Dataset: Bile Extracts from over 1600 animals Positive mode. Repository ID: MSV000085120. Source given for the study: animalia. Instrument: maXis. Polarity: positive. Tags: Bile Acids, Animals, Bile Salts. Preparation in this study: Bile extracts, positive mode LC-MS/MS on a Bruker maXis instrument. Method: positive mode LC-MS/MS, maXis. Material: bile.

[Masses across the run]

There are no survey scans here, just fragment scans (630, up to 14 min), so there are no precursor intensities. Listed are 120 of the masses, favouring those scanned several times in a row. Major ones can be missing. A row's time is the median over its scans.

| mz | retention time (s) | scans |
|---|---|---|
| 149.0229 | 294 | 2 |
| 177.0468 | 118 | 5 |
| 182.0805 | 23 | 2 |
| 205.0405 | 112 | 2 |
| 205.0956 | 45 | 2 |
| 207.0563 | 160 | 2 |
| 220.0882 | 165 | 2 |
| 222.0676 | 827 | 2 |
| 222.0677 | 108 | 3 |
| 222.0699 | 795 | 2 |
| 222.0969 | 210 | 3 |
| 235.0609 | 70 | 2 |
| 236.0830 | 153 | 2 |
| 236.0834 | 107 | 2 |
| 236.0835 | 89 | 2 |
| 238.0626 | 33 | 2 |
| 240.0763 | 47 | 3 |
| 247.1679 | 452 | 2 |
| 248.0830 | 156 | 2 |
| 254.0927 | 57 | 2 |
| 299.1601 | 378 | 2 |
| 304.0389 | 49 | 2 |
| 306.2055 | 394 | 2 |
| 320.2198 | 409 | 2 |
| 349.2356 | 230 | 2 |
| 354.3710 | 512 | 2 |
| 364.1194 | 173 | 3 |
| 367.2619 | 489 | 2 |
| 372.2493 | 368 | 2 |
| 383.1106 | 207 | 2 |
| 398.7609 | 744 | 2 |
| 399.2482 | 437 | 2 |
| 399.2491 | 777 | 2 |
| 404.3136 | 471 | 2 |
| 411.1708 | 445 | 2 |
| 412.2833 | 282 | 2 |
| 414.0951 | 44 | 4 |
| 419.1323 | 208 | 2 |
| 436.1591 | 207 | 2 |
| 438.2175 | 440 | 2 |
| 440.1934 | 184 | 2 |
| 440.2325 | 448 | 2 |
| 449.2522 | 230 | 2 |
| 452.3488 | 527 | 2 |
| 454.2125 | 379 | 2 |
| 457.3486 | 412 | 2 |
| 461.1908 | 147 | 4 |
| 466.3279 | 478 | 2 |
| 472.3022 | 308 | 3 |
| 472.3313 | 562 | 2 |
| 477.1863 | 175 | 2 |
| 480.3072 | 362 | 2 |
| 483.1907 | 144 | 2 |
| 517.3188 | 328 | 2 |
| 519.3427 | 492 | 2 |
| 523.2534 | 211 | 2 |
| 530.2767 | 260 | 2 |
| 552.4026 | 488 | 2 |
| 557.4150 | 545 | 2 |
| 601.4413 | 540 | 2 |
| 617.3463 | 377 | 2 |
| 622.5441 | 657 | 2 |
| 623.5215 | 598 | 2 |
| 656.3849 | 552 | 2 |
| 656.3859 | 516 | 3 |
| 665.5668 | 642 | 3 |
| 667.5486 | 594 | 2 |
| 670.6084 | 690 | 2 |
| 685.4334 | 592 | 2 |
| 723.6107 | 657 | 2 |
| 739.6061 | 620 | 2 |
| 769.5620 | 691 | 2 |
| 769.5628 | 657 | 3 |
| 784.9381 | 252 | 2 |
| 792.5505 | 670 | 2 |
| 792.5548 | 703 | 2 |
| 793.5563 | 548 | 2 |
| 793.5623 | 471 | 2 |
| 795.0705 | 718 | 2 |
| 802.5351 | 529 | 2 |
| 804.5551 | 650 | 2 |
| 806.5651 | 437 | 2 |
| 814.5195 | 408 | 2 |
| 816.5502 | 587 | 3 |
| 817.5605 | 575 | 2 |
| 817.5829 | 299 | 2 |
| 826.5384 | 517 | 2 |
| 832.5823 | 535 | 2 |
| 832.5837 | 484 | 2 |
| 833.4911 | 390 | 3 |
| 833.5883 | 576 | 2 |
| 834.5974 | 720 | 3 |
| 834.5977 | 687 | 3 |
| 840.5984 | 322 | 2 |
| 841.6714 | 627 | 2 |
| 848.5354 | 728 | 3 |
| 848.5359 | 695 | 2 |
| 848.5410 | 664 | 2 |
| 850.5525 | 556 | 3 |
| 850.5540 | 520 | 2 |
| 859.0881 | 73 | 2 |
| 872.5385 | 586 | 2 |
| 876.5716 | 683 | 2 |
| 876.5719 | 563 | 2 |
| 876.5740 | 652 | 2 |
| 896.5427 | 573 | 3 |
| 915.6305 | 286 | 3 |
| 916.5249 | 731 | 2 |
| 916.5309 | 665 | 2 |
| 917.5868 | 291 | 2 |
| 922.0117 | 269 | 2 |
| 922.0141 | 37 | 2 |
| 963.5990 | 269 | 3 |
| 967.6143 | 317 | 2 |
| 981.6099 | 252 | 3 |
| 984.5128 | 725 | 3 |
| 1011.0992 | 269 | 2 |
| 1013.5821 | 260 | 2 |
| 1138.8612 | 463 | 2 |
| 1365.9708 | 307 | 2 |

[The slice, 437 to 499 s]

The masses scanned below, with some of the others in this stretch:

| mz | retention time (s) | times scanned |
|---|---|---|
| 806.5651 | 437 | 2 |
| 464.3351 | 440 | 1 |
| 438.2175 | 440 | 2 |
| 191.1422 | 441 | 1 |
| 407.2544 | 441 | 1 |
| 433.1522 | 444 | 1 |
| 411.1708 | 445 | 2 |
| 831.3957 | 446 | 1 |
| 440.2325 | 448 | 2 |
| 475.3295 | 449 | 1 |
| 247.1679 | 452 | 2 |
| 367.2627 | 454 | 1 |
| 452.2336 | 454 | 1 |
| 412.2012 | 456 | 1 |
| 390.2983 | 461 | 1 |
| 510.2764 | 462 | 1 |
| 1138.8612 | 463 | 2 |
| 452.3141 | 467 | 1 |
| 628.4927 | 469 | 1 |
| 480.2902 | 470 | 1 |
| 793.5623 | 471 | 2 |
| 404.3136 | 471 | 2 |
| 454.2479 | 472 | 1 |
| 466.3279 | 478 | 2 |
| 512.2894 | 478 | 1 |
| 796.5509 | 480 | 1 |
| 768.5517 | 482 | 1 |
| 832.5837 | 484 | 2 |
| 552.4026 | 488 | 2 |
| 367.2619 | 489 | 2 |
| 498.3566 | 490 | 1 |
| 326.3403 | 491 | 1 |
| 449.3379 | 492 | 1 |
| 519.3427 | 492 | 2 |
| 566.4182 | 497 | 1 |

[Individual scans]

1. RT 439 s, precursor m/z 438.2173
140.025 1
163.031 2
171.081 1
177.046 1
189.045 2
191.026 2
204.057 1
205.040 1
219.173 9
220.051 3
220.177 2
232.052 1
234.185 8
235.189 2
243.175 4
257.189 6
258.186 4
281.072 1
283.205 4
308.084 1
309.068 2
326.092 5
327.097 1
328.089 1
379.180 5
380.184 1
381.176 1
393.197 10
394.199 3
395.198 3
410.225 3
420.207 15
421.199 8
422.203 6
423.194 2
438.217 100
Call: Mass differences fit H2O to 420.207, CO to 410.225, CH3NO to 393.197. Tentative formulas, best first: C27H33ClNO2+, score 0.74. If right, neutral C27H32ClNO2, [M+H]+. Under C27H33ClNO2+: assigned product ions: 420.207 C27H31ClNO+, 410.225 C26H33ClNO+, 393.197 C26H30ClO+, 379.180 C25H28ClO+, 326.092 C19H17ClNO2+, 309.068 C19H14ClO2+, 308.084 C19H15ClNO+, 283.205 C20H27O+, 281.072 C18H14ClO+, 258.186 C17H24NO+, 257.189 C18H25O+, 243.175 C17H23O+, 234.185 C15H24NO+, 232.052 C13H11ClNO+, 220.051 C12H11ClNO+, 219.173 C15H23O+, 205.040 C12H10ClO+, 204.057 C12H11ClN+, 191.026 C11H8ClO+, 189.045 C12H10Cl+, 177.046 C11H10Cl+, 171.081 C12H11O+, 163.031 C10H8Cl+, 140.025 C7H7ClN+.

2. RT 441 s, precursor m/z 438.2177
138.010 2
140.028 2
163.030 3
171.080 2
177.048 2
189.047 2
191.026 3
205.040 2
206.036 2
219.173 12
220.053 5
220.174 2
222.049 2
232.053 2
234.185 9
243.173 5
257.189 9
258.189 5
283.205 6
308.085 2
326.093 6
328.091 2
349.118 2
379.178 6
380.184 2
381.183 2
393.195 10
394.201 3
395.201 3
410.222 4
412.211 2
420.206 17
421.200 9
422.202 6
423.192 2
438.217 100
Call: Mass differences fit H2O to 420.206, CO to 410.222, CH3NO to 393.195. Tentative formulas, best first: C27H33ClNO2+, score 0.35; C25H29FN3O3+, score 0.22.

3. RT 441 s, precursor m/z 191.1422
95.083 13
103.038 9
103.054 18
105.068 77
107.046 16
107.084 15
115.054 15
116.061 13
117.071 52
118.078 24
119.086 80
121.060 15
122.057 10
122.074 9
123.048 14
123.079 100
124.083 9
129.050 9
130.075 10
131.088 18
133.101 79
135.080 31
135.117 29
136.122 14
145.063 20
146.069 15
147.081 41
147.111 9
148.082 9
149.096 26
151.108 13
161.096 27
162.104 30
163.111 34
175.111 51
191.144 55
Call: The ion is C13H19O+.
Assigned peaks:
  191.144 C13H19O+ (precursor)
  175.111 C12H15O+ (loss of CH4)
  163.111 C11H15O+ (loss of C2H4)
  161.096 C11H13O+ (loss of C2H6)
  149.096 C10H13O+ (loss of C3H6)
  147.081 C10H11O+ (loss of C3H8)
  135.117 C10H15+ (loss of C3H4O)
  135.080 C9H11O+ (loss of C4H8)
  133.101 C10H13+ (loss of C3H6O)
  123.079 C8H11O+ (loss of C5H8)
  119.086 C9H11+ (loss of C4H8O)
  117.071 C9H9+ (loss of C4H10O)
  103.054 C8H7+ (loss of C5H12O)

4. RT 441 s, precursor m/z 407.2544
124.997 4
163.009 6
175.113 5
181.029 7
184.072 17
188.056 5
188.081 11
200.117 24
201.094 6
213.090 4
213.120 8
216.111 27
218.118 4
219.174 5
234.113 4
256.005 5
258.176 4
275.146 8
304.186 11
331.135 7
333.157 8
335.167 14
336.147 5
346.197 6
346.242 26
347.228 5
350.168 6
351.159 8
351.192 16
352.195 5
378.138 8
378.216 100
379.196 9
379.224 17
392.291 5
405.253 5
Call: Mass differences fit C2H4 to 379.224, C4H8 to 351.192.

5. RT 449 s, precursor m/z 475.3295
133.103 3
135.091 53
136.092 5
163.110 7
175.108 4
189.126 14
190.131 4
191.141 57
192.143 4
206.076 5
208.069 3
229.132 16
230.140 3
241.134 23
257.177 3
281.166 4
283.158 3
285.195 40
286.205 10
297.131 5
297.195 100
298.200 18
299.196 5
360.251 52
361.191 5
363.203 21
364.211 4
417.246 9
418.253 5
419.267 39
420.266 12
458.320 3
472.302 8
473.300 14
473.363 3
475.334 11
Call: Mass differences fit C4H8 to 419.267. Small ions: 135.091 C8H11N2+.

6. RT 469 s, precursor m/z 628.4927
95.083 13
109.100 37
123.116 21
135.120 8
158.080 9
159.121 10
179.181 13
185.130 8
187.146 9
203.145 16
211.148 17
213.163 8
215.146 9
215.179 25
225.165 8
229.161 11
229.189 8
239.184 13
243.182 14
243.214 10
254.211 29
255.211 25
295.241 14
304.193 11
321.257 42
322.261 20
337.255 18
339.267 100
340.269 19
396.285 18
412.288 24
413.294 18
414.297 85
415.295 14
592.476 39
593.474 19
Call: Mass differences fit 2 H2O to 592.476. Small ions: 123.116 C9H15+.

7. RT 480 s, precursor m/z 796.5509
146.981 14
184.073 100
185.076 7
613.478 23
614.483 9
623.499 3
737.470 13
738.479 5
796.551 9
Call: Ion formula probably C42H80NNaO9P+. Likely class: Glycerophospholipids.
Assigned peaks:
  796.551 C42H80NNaO9P+ (precursor)
  737.470 C39H71NaO9P+ (loss of C3H9N)
  146.981 C2H5NaO4P+

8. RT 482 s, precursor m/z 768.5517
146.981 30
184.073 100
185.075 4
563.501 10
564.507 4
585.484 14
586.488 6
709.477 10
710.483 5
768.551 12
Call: Ion formula probably C43H79NO8P+.
Assigned peaks:
  768.551 C43H79NO8P+ (precursor)
  709.477 C40H70O8P+ (loss of C3H9N)
  585.484 C38H65O4+
  563.501 C36H67O4+
  184.073 C5H15NO4P+

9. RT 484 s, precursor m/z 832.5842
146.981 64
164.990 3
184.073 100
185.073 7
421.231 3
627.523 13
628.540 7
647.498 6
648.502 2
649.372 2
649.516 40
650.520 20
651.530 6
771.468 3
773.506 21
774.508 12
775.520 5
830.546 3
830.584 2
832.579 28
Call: Ion formula probably C46H84NNaO8P+. Likely class: Glycerophospholipids.
Assigned peaks:
  832.579 C46H84NNaO8P+ (precursor)
  775.520 C43H77NaO8P+ (loss of C3H7N)
  774.508 C42H74NNaO8P+ (loss of C4H10)
  773.506 C43H75NaO8P+ (loss of C3H9N)
  146.981 C2H5NaO4P+

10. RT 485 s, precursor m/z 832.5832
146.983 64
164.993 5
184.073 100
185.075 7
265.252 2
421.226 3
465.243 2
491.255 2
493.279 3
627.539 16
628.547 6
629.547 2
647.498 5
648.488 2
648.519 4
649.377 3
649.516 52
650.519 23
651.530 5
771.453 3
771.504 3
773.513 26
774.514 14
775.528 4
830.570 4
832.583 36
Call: Ion formula probably C46H84NNaO8P+. Likely class: Glycerophospholipids.
Assigned peaks:
  832.583 C46H84NNaO8P+ (precursor)
  773.513 C43H75NaO8P+ (loss of C3H9N)
  627.539 C36H77NaO4P+

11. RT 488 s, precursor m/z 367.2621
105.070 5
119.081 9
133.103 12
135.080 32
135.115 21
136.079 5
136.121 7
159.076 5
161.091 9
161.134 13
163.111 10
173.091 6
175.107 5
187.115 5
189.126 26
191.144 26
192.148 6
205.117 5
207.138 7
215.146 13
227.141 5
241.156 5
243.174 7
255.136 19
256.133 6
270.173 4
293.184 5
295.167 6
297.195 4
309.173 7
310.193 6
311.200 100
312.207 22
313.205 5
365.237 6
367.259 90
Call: Ion formula probably C25H35O2+.
Assigned peaks:
  367.259 C25H35O2+ (precursor)
  311.200 C21H27O2+ (loss of C4H8)
  295.167 C20H23O2+ (loss of C5H12)
  255.136 C17H19O2+
  243.174 C17H23O+
  241.156 C17H21O+
  227.141 C16H19O+
  207.138 C13H19O2+
  191.144 C13H19O+
  189.126 C13H17O+
  163.111 C11H15O+
  135.080 C9H11O+
  105.070 C8H9+

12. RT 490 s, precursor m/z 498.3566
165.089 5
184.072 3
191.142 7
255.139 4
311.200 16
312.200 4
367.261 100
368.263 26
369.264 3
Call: Ion formula probably C31H48NO4+.
Assigned peaks:
  367.261 C25H35O2+
  311.200 C21H27O2+
  191.142 C13H19O+

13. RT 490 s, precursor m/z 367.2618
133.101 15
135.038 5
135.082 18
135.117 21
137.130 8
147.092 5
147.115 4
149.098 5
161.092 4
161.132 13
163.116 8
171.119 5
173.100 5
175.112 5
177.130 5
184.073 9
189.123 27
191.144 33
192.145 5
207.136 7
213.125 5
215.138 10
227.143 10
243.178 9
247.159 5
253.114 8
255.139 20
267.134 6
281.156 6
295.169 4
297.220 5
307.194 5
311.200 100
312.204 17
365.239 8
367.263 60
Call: Ion formula probably C25H35O2+.
Assigned peaks:
  367.263 C25H35O2+ (precursor)
  311.200 C21H27O2+ (loss of C4H8)
  297.220 C21H29O+ (loss of C4H6O)
  295.169 C20H23O2+ (loss of C5H12)
  255.139 C17H19O2+
  227.143 C16H19O+
  207.136 C13H19O2+
  191.144 C13H19O+
  175.112 C12H15O+
  161.132 C12H17+
  147.115 C11H15+
  135.117 C10H15+
  133.101 C10H13+

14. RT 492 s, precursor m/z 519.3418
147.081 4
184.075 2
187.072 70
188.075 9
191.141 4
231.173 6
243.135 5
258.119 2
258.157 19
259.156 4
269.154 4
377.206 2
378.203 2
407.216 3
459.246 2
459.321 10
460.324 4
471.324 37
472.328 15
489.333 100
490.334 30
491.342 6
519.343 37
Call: Mass differences fit CH2O to 489.333, C2H4O2 to 459.321.

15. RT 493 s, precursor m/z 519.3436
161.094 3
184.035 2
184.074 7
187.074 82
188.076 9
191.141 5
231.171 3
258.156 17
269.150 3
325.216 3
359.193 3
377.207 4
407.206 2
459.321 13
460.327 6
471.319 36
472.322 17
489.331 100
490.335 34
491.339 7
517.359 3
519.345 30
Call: Mass differences fit CH2O to 489.331, C2H4O2 to 459.321.

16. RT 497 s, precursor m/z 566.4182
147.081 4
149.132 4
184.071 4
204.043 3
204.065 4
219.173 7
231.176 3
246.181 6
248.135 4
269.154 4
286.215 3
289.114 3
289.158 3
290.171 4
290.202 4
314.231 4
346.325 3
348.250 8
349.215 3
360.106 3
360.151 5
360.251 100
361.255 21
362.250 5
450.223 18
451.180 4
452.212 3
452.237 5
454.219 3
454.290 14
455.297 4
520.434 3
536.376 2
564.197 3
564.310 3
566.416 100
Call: Tentative formulas, best first: C29H61NO7P+, score 0.10.

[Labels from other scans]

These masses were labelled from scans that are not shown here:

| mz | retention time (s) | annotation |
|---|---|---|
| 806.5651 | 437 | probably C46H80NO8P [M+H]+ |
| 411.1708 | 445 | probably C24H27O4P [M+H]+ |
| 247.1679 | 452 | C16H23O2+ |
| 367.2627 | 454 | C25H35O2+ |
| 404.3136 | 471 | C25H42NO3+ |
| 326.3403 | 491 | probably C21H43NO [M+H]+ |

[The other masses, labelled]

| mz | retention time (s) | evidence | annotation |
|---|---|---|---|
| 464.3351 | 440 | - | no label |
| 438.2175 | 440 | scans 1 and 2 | no label |
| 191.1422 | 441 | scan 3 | C13H19O+ |
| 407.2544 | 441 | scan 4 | no label |
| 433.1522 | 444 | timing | probably [M+Na]+ of the molecule that gives 411.1708 (C24H27O4P) |
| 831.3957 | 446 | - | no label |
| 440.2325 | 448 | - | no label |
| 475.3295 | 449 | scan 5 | no label |
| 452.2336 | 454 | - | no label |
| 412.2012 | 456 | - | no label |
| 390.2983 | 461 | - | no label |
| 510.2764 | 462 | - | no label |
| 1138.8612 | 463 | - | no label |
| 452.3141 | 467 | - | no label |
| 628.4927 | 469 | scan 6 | no label |
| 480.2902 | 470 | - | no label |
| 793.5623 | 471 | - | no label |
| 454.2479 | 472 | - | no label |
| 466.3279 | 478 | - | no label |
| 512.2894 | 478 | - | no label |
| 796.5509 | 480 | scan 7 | tentatively C42H80NNaO9P+ |
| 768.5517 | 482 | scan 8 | tentatively C43H79NO8P+ |
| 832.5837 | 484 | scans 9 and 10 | tentatively C46H84NNaO8P+ |
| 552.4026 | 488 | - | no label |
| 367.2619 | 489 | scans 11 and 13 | tentatively C25H35O2+ |
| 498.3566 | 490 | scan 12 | tentatively C31H48NO4+ |
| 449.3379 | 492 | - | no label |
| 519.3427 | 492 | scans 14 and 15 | no label |
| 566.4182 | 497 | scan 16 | no label |

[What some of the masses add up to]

- At 445 s, 2 masses probably come from one molecule, C24H27O4P: 411.1708 [M+H]+ and 433.1522 [M+Na]+.